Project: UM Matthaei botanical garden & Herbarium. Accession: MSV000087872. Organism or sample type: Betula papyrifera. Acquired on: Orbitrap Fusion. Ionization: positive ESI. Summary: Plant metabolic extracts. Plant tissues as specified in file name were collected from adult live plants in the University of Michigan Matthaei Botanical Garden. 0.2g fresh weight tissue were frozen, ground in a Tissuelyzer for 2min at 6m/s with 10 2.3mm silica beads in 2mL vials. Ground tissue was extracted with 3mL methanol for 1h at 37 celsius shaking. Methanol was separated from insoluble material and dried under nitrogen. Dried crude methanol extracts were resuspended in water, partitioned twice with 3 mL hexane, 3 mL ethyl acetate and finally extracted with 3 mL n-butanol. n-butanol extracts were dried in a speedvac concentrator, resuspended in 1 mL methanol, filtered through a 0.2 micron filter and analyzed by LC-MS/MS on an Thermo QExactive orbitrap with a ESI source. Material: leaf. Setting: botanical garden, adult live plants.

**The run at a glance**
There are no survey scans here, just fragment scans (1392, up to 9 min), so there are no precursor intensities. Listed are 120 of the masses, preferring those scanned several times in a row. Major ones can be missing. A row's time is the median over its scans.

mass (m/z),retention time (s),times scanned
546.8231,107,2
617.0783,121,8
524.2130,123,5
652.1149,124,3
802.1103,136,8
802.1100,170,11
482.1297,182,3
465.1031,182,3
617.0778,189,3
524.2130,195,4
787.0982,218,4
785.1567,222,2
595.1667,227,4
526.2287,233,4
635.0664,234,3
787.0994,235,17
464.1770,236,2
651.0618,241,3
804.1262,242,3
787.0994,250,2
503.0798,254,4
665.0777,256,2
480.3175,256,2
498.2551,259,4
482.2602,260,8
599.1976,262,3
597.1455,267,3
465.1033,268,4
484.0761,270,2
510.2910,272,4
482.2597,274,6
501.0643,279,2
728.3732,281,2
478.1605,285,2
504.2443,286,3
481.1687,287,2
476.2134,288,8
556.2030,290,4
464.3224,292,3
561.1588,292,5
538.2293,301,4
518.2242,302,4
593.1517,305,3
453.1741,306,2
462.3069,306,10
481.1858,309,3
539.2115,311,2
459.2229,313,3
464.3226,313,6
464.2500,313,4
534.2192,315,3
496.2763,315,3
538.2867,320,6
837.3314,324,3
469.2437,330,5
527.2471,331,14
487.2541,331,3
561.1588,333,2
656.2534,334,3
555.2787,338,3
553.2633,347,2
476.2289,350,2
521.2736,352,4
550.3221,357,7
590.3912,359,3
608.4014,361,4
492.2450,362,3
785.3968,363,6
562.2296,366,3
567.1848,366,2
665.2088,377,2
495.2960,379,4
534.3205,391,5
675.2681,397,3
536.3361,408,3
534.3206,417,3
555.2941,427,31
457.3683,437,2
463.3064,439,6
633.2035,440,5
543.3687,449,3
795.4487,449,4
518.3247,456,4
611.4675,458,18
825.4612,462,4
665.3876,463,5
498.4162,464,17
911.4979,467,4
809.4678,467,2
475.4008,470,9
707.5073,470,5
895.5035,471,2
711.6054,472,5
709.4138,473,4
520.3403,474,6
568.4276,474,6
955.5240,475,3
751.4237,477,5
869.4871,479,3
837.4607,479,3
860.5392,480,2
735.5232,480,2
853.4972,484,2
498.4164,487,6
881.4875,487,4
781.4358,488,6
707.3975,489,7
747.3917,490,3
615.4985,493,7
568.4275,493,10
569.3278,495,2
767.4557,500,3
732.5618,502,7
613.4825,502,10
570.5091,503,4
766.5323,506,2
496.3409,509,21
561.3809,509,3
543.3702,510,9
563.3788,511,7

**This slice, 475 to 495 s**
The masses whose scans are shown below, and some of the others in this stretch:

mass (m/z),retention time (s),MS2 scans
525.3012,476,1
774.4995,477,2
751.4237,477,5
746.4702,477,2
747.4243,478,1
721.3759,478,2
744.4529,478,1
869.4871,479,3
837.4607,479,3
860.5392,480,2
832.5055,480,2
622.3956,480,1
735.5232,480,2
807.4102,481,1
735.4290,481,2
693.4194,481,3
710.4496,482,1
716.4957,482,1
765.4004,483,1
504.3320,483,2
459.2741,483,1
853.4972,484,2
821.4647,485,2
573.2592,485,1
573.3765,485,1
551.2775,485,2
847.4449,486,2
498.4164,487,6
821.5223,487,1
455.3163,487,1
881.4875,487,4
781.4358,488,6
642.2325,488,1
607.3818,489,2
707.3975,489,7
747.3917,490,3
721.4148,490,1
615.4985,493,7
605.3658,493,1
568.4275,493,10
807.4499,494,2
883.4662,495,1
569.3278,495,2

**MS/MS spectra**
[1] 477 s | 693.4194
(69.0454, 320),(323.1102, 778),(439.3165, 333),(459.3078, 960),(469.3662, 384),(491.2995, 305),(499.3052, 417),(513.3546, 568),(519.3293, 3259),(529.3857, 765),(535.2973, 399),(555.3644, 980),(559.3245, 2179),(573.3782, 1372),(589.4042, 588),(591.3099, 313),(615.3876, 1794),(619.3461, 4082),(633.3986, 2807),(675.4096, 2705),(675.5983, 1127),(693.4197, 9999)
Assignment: Tentative composition C36H62NaO11+. Estimated probability 0.64.
Peak assignments:
  323.1102: C14H20NaO7+
  469.3662: C29H50NaO3+
  491.2995: C26H44NaO7+
  499.3052: C28H44NaO6+ (C8H18O5 lost)
  559.3245: C30H48NaO8+ (C6H14O3 lost)
  573.3782: C32H54NaO7+ (C4H8O4 lost)
  615.3876: C34H56NaO8+ (C2H6O3 lost)
  619.3461: C32H52NaO10+ (C4H10O lost)
  633.3986: C34H58NaO9+ (C2H4O2 lost)
  675.4096: C36H60NaO10+ (H2O lost)
  693.4197: C36H62NaO11+ (precursor)

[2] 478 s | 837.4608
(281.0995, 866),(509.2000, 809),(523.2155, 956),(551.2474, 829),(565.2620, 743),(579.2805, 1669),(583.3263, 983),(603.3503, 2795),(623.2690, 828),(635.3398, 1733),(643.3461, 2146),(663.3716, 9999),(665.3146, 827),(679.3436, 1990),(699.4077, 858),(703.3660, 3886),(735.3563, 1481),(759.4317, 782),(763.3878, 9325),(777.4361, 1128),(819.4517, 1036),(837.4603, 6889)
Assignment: Tentative composition C42H70NaO15+. This scan alone may not settle the call.

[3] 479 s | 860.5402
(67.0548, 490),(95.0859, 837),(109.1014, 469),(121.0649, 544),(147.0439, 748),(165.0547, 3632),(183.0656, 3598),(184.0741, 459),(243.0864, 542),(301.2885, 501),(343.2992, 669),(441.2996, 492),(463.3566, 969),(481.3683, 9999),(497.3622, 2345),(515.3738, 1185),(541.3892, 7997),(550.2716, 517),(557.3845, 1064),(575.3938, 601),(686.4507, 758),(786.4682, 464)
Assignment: Fragments with one fitting formula: 121.0649 C8H9O+, 95.0859 C7H11+.

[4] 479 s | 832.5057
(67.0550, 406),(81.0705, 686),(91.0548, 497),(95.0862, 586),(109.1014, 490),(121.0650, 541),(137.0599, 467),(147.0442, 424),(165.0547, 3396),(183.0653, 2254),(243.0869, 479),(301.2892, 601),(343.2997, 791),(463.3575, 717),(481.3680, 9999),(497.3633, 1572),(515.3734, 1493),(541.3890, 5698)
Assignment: Fragments with one fitting formula: 121.0650 C8H9O+, 95.0862 C7H11+, 81.0705 C6H9+.

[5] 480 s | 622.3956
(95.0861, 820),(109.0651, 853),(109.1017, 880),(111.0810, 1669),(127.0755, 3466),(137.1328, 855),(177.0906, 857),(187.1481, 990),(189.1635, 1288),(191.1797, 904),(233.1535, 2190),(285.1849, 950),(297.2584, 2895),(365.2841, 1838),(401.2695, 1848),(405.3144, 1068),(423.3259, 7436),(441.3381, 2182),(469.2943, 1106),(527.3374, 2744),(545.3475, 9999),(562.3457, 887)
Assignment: Tentative composition C34H56NO9+. This ion alone may not settle the call. Estimated probability 0.53.
Peak assignments:
  95.0861: C7H11+
  109.0651: C7H9O+
  109.1017: C8H13+
  111.0810: C7H11O+
  127.0755: C7H11O2+
  137.1328: C10H17+
  177.0906: C11H13O2+
  187.1481: C14H19+
  189.1635: C14H21+
  191.1797: C14H23+
  233.1535: C15H21O2+
  285.1849: C19H25O2+
  297.2584: C22H33+
  365.2841: C26H37O+
  401.2695: C25H37O4+
  423.3259: C29H43O2+ (C5H13NO7 lost)
  441.3381: C29H45O3+ (C5H11NO6 lost)
  527.3374: C32H47O6+
  545.3475: C32H49O7+ (C2H7NO2 lost)

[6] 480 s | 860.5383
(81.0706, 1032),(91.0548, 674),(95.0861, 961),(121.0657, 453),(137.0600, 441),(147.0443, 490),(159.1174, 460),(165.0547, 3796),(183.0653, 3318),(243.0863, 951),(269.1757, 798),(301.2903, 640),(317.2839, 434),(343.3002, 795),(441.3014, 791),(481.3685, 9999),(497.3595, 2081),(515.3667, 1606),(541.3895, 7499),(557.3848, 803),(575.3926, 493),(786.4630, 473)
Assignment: Fragments with one fitting formula: 95.0861 C7H11+, 91.0548 C7H7+.

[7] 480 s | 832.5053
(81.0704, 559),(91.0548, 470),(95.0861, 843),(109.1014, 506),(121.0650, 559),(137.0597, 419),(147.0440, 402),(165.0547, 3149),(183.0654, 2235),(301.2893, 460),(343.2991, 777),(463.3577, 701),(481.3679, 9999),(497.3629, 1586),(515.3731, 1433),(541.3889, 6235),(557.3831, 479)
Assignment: Fragments with one fitting formula: 121.0650 C8H9O+, 109.1014 C8H13+, 95.0861 C7H11+, 81.0704 C6H9+.

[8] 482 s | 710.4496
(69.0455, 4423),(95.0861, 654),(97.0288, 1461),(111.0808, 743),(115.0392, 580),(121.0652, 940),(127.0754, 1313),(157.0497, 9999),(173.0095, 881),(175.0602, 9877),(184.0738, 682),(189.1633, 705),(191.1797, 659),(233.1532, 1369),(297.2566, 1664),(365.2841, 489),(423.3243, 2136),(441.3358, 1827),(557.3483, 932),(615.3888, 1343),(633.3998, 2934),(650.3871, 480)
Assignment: Fragments with one fitting formula: 127.0754 C7H11O2+, 121.0652 C8H9O+, 115.0392 C5H7O3+, 111.0808 C7H11O+, 97.0288 C5H5O2+, 95.0861 C7H11+.

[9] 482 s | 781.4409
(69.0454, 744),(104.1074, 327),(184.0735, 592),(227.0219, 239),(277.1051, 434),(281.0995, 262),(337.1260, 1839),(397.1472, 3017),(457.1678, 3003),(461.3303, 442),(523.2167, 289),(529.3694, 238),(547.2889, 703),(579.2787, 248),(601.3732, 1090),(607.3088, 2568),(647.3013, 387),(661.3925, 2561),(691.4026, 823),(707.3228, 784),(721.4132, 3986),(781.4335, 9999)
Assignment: Fragments with one fitting formula: 104.1074 C5H14NO+, 69.0454 C3H5N2+.

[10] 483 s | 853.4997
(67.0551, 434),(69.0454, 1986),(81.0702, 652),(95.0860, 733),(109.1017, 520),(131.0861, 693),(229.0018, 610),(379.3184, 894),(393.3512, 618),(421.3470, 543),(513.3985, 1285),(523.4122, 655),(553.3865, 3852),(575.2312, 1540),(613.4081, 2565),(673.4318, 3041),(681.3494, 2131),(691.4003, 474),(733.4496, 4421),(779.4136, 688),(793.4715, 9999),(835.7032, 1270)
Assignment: Fragments with one fitting formula: 131.0861 C10H11+, 109.1017 C8H13+, 95.0860 C7H11+, 81.0702 C6H9+, 69.0454 C3H5N2+.

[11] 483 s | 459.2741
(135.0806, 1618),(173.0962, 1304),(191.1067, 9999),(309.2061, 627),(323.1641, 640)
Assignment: [M+H]+ of C27H38O6, probably CCCCOCCOCC(O)COc1ccc(C(C)(C)c2ccc(OCC3CO3)cc2)cc1. Estimated probability 0.70. Class: Benzene and substituted derivatives.
Peak assignments:
  135.0806: C9H11O+
  173.0962: C12H13O+
  191.1067: C12H15O2+ (*C(C)(C)c1ccc(OCC2CO2)cc1)
  309.2061: C18H29O4+ (*C(C)(C)c1ccc(OCC(O)COCCOCCCC)cc1)
Candidates for C27H38O6 [M+H]+, with the chance of each:
  CCCCOCCOCC(O)COc1ccc(C(C)(C)c2ccc(OCC3CO3)cc2)cc1, p=0.70
  other, p=0.30

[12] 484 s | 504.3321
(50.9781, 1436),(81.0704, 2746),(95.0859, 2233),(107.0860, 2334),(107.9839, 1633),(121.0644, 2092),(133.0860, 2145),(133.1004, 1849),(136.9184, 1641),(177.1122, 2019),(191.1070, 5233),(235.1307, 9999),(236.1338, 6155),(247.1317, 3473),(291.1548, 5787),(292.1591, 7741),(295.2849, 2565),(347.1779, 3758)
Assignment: Tentative composition C29H46NO6+. This scan alone may not settle the call.

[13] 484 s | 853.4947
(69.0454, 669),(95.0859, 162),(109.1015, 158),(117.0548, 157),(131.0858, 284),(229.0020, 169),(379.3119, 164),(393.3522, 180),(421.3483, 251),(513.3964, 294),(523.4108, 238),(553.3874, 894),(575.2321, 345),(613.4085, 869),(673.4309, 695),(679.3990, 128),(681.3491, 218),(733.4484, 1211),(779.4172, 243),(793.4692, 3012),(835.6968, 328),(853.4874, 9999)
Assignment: Neutral losses: C6H12O6 to 673.4309. Fragments with one fitting formula: 131.0858 C10H11+, 117.0548 C5H9O3+, 109.1015 C8H13+, 95.0859 C7H11+.

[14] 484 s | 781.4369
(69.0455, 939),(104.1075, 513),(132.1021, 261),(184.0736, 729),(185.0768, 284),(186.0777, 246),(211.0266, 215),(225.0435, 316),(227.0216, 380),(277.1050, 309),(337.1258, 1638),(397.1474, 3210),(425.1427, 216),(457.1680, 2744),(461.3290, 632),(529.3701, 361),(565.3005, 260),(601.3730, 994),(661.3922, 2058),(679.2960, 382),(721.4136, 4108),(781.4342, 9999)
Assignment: Neutral losses: C6H12O6 to 601.3730. Fragments with one fitting formula: 132.1021 C6H14NO2+, 104.1075 C5H14NO+.

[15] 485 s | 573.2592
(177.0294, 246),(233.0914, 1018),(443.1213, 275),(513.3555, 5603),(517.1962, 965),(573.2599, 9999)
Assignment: Tentative composition C29H43NaO8P+. This ion alone may not settle the call.

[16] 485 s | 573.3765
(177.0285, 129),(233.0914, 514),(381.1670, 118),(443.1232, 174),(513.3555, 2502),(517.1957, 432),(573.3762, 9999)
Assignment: Tentative composition C32H54NaO7+. Estimated probability 0.68.
Peak assignments:
  513.3555: C30H50NaO5+ (C2H4O2 lost)
  573.3762: C32H54NaO7+ (precursor)

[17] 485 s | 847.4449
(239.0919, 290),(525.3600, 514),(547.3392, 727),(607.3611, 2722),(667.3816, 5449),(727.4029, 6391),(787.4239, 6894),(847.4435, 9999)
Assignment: Neutral losses: C2H4O2 to 787.4239, C6H12O6 to 667.3816.

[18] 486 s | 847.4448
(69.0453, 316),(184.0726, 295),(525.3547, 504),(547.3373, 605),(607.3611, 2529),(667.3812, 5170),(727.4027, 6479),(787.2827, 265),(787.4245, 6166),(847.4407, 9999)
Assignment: Neutral losses: C2H4O2 to 787.4245, C6H12O6 to 667.3812.

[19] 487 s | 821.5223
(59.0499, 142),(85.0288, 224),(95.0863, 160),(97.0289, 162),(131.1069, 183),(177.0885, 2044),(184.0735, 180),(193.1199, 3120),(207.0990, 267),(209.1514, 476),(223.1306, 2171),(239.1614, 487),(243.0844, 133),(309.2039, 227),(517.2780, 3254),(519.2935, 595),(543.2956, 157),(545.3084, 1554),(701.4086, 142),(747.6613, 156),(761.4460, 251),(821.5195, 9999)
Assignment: Fragments with one fitting formula: 131.1069 C7H15O2+, 85.0288 C4H5O2+.

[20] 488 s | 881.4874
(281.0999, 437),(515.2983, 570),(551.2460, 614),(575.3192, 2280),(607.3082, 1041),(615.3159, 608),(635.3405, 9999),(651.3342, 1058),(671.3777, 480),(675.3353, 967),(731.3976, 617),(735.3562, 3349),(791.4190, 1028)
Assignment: Tentative composition C44H74NaO16+. This ion alone may not settle the call. Estimated probability 0.75.
Peak assignments:
  281.0999: C12H18NaO6+
  515.2983: C28H44NaO7+
  575.3192: C30H48NaO9+
  615.3159: C32H48NaO10+
  635.3405: C32H52NaO11+
  671.3777: C36H56NaO10+
  675.3353: C34H52NaO12+

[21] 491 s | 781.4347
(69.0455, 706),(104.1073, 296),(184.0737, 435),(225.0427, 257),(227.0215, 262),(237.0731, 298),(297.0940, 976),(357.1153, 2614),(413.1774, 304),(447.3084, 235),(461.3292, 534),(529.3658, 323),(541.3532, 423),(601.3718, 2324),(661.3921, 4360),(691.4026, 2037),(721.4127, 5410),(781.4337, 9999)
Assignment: Neutral losses: C6H12O6 to 601.3718. Fragments with one fitting formula: 104.1073 C5H14NO+.

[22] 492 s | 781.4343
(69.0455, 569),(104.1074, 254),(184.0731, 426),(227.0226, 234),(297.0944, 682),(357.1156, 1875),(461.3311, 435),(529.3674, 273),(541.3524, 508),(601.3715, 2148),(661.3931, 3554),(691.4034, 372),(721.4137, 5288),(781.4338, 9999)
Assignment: Neutral losses: C2H4O2 to 721.4137, C6H12O6 to 601.3715.

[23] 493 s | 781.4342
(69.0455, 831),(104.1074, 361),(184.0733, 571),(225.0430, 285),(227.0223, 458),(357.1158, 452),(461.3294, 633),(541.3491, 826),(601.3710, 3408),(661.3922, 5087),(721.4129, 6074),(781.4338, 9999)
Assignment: Tentative composition C39H66NaO14+. This ion alone may not settle the call.

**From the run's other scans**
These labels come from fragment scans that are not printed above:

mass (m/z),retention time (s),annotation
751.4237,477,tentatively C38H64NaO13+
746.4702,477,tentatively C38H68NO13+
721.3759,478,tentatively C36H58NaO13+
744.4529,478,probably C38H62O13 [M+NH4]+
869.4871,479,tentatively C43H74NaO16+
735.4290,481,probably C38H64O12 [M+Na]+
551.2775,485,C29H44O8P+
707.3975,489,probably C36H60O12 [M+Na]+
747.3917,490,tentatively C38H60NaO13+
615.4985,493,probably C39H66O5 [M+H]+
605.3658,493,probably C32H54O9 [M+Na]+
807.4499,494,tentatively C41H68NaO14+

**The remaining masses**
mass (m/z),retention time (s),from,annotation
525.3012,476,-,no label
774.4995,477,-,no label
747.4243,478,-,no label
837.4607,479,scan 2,tentatively C42H70NaO15+
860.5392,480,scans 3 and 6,no label
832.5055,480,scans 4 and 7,no label
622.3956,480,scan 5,tentatively C34H56NO9+
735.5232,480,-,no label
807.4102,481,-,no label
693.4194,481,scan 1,tentatively C36H62NaO11+
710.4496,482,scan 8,no label
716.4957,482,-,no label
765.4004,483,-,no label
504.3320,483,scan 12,tentatively C29H46NO6+
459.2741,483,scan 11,"likely CCCCOCCOCC(O)COc1ccc(C(C)(C)c2ccc(OCC3CO3)cc2)cc1, C27H38O6 [M+H]+, usually a lab contaminant"
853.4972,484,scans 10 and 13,no label
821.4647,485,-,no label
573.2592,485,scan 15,tentatively C29H43NaO8P+
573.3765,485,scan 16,tentatively C32H54NaO7+
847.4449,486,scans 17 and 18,no label
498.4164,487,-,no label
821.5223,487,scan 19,no label
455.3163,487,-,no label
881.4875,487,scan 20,tentatively C44H74NaO16+
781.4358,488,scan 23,tentatively C39H66NaO14+
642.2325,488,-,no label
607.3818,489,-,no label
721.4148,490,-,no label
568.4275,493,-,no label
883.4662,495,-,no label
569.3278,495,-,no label